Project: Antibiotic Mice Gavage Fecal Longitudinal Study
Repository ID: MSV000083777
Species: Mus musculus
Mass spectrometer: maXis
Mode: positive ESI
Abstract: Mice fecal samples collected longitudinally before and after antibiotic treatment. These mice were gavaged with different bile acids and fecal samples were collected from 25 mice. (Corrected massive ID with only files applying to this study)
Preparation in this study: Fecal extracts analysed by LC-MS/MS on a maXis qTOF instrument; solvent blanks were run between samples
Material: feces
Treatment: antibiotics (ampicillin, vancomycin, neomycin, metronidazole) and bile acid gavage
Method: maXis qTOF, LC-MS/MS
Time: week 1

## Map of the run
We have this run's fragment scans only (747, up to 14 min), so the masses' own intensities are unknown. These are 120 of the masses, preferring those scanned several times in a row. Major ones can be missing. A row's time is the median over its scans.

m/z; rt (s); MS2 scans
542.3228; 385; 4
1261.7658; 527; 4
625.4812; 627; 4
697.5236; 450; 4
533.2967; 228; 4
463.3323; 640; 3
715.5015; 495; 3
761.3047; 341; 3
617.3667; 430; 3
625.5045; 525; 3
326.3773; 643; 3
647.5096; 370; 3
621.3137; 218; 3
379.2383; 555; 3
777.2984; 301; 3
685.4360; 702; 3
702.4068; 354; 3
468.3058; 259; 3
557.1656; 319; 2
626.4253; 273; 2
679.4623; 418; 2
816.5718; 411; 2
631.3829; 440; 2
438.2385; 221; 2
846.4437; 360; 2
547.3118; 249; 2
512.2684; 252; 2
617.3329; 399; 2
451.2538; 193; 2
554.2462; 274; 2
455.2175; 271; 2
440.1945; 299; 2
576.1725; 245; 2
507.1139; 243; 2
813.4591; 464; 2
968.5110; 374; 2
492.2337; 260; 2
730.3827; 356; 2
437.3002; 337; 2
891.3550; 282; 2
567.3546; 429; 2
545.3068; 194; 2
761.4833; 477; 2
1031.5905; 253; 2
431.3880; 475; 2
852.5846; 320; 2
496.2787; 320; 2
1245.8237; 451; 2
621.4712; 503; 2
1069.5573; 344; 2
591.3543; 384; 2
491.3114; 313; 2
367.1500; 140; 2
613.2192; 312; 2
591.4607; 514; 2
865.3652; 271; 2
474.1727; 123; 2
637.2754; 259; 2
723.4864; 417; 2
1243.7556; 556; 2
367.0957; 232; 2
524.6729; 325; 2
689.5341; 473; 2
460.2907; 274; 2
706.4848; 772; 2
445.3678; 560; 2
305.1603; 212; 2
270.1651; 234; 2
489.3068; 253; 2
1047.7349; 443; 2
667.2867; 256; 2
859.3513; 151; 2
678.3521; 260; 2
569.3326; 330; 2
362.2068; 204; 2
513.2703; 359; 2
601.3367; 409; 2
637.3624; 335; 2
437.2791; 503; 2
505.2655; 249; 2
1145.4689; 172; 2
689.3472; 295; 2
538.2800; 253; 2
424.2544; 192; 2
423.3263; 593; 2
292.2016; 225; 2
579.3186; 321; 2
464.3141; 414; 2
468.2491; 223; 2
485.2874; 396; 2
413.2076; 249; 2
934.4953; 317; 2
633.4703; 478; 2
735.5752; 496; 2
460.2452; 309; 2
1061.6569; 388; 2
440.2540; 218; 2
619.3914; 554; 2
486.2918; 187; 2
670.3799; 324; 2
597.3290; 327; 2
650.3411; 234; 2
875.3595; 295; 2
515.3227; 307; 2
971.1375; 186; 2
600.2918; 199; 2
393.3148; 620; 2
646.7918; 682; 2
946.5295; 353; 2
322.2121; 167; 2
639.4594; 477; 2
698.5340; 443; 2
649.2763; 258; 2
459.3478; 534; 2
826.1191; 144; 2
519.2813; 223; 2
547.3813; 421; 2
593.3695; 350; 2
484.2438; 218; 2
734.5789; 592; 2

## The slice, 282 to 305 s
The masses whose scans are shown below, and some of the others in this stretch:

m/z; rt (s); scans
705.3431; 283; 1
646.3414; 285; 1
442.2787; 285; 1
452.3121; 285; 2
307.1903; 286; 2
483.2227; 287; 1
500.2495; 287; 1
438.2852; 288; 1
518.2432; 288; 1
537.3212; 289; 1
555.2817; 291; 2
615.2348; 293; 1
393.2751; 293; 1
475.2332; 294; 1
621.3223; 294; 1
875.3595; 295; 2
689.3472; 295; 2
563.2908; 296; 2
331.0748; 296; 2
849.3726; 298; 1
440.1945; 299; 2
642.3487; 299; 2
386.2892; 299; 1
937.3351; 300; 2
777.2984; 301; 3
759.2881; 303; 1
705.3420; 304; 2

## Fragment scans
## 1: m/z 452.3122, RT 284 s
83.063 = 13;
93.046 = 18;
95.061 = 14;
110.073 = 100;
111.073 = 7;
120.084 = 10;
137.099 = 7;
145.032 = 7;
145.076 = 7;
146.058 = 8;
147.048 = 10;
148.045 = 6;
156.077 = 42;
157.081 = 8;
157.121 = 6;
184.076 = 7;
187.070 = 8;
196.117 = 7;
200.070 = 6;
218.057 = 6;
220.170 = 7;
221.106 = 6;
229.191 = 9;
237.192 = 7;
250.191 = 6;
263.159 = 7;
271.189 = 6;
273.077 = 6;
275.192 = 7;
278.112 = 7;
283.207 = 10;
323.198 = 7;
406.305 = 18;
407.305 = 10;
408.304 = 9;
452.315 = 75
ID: Losses from the precursor: CH2O2 to 406.305. By mass alone: 145.076 C9H9N2+.

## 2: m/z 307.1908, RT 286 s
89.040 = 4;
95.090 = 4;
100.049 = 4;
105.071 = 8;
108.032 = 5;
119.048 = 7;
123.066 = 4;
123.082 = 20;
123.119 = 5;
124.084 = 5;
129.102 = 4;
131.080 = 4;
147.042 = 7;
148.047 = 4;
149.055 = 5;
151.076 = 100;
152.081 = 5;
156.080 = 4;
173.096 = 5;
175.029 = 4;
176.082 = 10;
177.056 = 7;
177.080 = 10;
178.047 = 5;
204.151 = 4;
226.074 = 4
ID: Likely formula C18H26O4 ([M+H]+, ion C18H27O4+).
Annotated peaks: 119.048: C8H7O+; 151.076: C9H11O2+; 173.096: C12H13O+; 176.082: C11H12O2+•
Chance of each structure for C18H26O4 [M+H]+: 22% 5'-Carboxy-gamma-chromanol, Cc1c(O)cc2c(c1C)OC(C)(CCCC(C)C(=O)O)CC2; 78% none of these

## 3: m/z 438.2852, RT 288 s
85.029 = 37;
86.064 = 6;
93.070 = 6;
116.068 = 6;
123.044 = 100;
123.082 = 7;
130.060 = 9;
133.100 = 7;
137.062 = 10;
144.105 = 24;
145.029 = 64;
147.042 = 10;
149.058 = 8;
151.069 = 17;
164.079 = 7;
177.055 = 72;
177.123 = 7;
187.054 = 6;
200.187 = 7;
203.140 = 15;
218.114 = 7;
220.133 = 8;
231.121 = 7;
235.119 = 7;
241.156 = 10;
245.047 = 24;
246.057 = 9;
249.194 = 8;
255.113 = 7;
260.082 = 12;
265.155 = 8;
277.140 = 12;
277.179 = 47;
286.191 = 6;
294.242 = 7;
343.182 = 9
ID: Ion formula probably C24H40NO6+.
Annotated peaks: 93.070: C7H9+; 123.044: C7H7O2+; 133.100: C10H13+; 177.055: C10H9O3+; 220.133: C13H18NO2+; 277.179: C17H25O3+; 294.242: C18H32NO2+

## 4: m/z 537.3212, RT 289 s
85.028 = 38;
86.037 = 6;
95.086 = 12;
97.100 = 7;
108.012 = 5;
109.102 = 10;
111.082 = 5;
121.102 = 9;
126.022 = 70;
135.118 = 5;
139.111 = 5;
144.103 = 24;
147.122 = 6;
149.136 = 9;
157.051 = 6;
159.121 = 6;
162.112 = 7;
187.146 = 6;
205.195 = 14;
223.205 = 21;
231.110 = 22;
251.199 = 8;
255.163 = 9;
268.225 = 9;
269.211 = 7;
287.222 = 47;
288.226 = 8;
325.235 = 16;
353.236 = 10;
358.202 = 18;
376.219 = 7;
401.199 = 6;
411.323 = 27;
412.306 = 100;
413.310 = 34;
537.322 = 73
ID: Likely formula C25H48N2O8S ([M+H]+, ion C25H49N2O8S+). Likely class: Fatty Acyls.
Annotated peaks: 85.028: C4H5O2+; 95.086: C7H11+; 97.100: C7H13+; 108.012: C2H6NO2S+; 109.102: C8H13+; 121.102: C9H13+; 126.022: C2H8NO3S+; 135.118: C10H15+; 139.111: C9H15O+; 162.112: C7H16NO3+; 205.195: C15H25+; 223.205: C15H27O+; 269.211: C16H29O3+; 287.222: C16H31O4+; 353.236: C17H37O5S+; 411.323: C23H43N2O4+; 412.306: C23H42NO5+; 537.322: precursor
Chance of each structure for C25H48N2O8S [M+H]+: 22% C[N+](C)(C)CC(CC(=O)[O-])OC(=O)CCCCCCCCCCCCCCC(=O)NCCS(=O)(=O)O (in silico); 78% none of these

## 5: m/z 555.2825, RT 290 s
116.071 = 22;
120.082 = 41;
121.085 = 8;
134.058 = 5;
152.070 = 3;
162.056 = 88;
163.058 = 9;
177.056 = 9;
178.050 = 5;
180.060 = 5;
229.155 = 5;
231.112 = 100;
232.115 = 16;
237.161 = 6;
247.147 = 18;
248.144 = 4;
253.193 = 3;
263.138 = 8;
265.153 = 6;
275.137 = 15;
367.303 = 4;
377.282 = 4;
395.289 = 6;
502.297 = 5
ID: Likely formula C29H38N4O7 ([M+H]+, ion C29H39N4O7+).
Annotated peaks: 116.071: C5H10NO2+; 162.056: C9H8NO2+; 178.050: C9H8NO3+; 229.155: C11H21N2O3+; 231.112: C13H15N2O2+; 263.138: C14H19N2O3+
Chance of each structure for C29H38N4O7 [M+H]+: 14% CC(C)CC(N)C(=O)NC(C(=O)NC(Cc1ccccc1)C(=O)N1CCCC1C(=O)O)C(O)c1ccc(O)cc1 (in silico); 3% CC(C)CC(NC(=O)C(N)C(O)c1ccc(O)cc1)C(=O)NC(Cc1ccccc1)C(=O)N1CCCC1C(=O)O (in silico); 83% none of these

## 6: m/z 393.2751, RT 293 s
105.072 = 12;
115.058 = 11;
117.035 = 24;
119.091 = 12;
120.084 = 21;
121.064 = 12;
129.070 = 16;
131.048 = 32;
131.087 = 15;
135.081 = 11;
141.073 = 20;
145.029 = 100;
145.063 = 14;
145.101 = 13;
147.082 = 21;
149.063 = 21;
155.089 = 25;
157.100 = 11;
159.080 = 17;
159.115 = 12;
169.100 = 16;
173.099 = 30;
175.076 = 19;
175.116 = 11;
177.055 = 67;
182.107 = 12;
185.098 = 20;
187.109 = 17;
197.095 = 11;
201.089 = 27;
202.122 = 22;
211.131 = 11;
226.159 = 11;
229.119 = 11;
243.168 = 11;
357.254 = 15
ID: Losses from the precursor: 2 H2O to 357.254. By mass alone: 157.100 C12H13+, 145.101 C11H13+, 135.081 C9H11O+, 129.070 C10H9+.

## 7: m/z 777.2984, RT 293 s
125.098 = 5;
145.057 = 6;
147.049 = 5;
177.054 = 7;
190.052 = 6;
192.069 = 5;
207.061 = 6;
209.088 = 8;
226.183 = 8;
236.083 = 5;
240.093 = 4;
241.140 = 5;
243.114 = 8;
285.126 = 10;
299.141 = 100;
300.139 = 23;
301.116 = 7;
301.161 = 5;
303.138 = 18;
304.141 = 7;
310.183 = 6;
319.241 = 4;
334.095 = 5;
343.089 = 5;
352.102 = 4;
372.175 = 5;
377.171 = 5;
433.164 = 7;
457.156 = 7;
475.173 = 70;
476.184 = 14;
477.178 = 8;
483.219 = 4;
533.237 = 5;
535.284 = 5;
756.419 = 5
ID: Ion formula probably C39H45N4O13+. This scan alone may not settle the call.
Annotated peaks: 177.054: C10H9O3+; 207.061: C6H11N2O6+; 209.088: C5H13N4O5+; 241.140: C8H21N2O6+; 285.126: C21H17O+; 299.141: C20H17N3+•; 301.161: C10H25N2O8+; 319.241: C24H31+; 352.102: C16H18NO8+; 377.171: C19H25N2O6+; 457.156: C18H25N4O10+; 483.219: C19H35N2O12+

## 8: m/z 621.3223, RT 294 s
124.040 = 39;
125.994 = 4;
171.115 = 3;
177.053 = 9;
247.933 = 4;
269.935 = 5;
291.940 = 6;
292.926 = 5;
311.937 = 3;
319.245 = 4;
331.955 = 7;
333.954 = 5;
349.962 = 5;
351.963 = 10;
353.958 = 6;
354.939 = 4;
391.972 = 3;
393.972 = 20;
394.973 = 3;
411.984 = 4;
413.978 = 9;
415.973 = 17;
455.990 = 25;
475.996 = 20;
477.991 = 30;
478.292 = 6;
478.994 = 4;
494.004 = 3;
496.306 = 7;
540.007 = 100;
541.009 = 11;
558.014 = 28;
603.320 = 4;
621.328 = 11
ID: Likely formula C29H44N6O9 ([M+H]+, ion C29H45N6O9+). Much of the strong signal is not assigned to this ion.

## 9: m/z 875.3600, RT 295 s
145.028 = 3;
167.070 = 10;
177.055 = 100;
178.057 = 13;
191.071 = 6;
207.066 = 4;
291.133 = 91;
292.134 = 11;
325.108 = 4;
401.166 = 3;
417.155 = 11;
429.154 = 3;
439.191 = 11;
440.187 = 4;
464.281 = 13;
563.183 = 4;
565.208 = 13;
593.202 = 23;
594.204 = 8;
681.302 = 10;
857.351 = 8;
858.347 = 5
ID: Ion formula probably C46H55N2O15+.
Annotated peaks: 167.070: C9H11O3+; 177.055: C10H9O3+; 291.133: C15H19N2O4+; 325.108: C19H17O5+; 417.155: C22H25O8+; 440.187: C28H26NO4+; 593.202: C32H33O11+; 857.351: C46H53N2O14+ (loss of H2O)

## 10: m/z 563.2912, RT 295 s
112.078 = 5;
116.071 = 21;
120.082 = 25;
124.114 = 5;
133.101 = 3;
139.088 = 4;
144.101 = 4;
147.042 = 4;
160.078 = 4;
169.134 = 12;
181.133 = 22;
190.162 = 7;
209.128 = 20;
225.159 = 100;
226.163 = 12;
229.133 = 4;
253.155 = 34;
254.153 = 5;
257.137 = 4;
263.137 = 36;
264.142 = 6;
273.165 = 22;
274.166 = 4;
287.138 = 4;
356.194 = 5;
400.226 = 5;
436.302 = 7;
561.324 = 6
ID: Ion formula probably C28H43N4O6S+.
Annotated peaks: 116.071: C5H10NO2+; 120.082: C8H10N+; 144.101: C7H14NO2+; 169.134: C9H17N2O+; 181.133: C10H17N2O+; 190.162: C10H24NS+; 209.128: C11H17N2O2+; 225.159: C12H21N2O2+; 229.133: C14H17N2O+; 253.155: C13H21N2O3+; 273.165: C21H21+

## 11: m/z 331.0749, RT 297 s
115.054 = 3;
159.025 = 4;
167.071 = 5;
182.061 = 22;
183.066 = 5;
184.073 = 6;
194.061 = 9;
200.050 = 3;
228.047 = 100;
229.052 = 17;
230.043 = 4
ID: Ion formula probably C16H15N2O4S+.
Annotated peaks: 228.047: C13H10NOS+

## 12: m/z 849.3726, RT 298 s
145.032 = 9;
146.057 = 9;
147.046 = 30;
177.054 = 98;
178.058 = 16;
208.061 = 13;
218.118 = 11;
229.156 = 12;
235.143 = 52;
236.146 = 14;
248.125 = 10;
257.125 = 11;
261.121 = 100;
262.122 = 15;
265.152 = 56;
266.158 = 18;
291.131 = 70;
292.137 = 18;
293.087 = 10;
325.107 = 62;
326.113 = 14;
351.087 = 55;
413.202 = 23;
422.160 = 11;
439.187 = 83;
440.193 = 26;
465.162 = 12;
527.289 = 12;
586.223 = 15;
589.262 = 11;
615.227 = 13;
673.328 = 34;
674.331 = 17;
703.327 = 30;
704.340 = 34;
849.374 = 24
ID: Likely formula C47H52N4O11 ([M+H]+, ion C47H53N4O11+).
Annotated peaks: 177.054: C10H9O3+; 208.061: C10H10NO4+; 218.118: C13H16NO2+; 235.143: C13H19N2O2+; 257.125: C10H17N4O4+; 422.160: C24H24NO6+; 439.187: C24H27N2O6+; 527.289: C33H39N2O4+; 586.223: C37H32NO6+; 615.227: C29H35N4O11+; 673.328: C42H45N2O6+; 849.374: precursor

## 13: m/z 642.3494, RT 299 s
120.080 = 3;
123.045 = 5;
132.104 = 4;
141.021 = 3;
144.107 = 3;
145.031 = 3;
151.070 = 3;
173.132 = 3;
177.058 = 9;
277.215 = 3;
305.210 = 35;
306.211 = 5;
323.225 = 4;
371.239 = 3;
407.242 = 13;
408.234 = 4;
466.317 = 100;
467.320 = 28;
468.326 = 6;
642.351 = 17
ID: Likely formula C32H51NO12 ([M+H]+, ion C32H52NO12+).
Annotated peaks: 123.045: C7H7O2+; 305.210: C19H29O3+; 407.242: C23H35O6+; 466.317: C26H44NO6+; 642.351: precursor
Chance of each structure for C32H51NO12 [M+H]+: 16% C[N+](C)(C)CC(CC(=O)[O-])OC(=O)CCCCCCCCCCCCc1cc(O)cc(OC2OC(C(=O)O)C(O)C(O)C2O)c1 (in silico); 84% none of these

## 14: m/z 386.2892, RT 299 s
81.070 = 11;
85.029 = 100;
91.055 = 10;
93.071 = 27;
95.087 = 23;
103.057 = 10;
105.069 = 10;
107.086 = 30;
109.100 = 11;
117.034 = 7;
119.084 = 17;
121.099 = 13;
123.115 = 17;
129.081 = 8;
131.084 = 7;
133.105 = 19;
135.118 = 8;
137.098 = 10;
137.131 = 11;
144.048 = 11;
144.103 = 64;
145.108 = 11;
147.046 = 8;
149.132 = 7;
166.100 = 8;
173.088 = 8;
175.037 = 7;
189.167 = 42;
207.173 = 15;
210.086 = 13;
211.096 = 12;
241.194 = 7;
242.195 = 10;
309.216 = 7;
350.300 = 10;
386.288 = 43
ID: Level 3: CAR 14:1;O | C21H39NO5 | [M+H]+.
Annotated peaks: 81.070: C6H9+; 85.029: C4H5O2+; 91.055: C7H7+; 107.086: C8H11+; 149.132: C11H17+; 207.173: C14H23O+; 211.096: C11H15O4+; 241.194: C18H25+; 386.288: precursor

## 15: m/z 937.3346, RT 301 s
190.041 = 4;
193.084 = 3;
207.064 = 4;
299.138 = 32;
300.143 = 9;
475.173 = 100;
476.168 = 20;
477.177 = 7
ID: [M+H]+ of C45H52N4O18; a weak lead is Bilirubin diglucuronide, C=CC1=C(C)C(=Cc2[nH]c(Cc3[nH]c(C=C4NC(=O)C(C)=C4C=C)c(C)c3CCC(=O)OC3OC(C(=O)O)C(O)C(O)C3O)c(CCC(=O)OC3OC(C(=O)O)C(O)C(O)C3O)c2C)NC1=O or something close to it. Likely class: Tetrapyrroles and derivatives.
Annotated peaks: 299.138: C17H19N2O3+
Chance of each structure for C45H52N4O18 [M+H]+: 30% Bilirubin diglucuronide, C=CC1=C(C)C(=Cc2[nH]c(Cc3[nH]c(C=C4NC(=O)C(C)=C4C=C)c(C)c3CCC(=O)OC3OC(C(=O)O)C(O)C(O)C3O)c(CCC(=O)OC3OC(C(=O)O)C(O)C(O)C3O)c2C)NC1=O; 4% C=CC1=C(C)C(OC(=O)C2OC(O)C(O)C(O)C2O)=NC1=Cc1[nH]c(Cc2[nH]c(C=C3N=C(OC(=O)C4OC(O)C(O)C(O)C4O)C(C=C)=C3C)c(C)c2CCC(=O)O)c(CCC(=O)O)c1C; 66% none of these

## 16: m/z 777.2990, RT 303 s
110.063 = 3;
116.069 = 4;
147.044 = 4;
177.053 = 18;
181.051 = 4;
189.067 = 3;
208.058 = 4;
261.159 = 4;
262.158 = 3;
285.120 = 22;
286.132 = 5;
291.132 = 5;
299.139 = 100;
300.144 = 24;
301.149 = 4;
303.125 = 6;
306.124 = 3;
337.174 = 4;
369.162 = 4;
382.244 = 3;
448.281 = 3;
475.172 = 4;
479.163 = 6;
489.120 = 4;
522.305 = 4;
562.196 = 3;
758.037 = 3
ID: Likely formula C39H44N4O13 ([M+H]+, ion C39H45N4O13+). This scan alone may not settle the call.
Annotated peaks: 177.053: C8H7N3O2+•; 261.159: C15H21N2O2+; 299.139: C17H19N2O3+; 303.125: C18H15N4O+; 475.172: C23H27N2O9+

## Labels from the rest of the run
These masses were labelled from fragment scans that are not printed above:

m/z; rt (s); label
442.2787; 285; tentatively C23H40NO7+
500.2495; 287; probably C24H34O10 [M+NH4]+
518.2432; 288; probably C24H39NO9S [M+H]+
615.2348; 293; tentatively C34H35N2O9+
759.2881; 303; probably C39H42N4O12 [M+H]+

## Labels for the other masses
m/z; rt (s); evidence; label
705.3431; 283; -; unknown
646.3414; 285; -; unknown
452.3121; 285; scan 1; unknown
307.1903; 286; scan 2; probably C18H26O4 [M+H]+
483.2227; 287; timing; probably [M+H]+ of the molecule that gives 500.2495 (C24H34O10)
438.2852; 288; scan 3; tentatively C24H40NO6+
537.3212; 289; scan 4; probably C25H48N2O8S [M+H]+
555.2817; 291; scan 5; probably C29H38N4O7 [M+H]+
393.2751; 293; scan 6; unknown
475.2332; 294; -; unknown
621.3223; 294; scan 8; probably C29H44N6O9 [M+H]+ (the spectrum may be mixed)
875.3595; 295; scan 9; tentatively C46H55N2O15+
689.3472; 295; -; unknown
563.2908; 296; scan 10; tentatively C28H43N4O6S+
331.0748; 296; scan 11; tentatively C16H15N2O4S+
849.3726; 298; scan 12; probably C47H52N4O11 [M+H]+
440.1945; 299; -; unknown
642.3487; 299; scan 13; probably C32H51NO12 [M+H]+
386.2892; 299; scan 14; CAR 14:1;O, C21H39NO5 [M+H]+
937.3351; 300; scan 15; tentatively Bilirubin diglucuronide or an isomer, C45H52N4O18 [M+H]+
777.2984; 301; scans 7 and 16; probably C39H44N4O13 [M+H]+
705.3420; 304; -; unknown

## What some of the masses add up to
- At 287 s, 2 masses probably come from one molecule, C24H34O10: 500.2495 [M+NH4]+ and 483.2227 [M+H]+.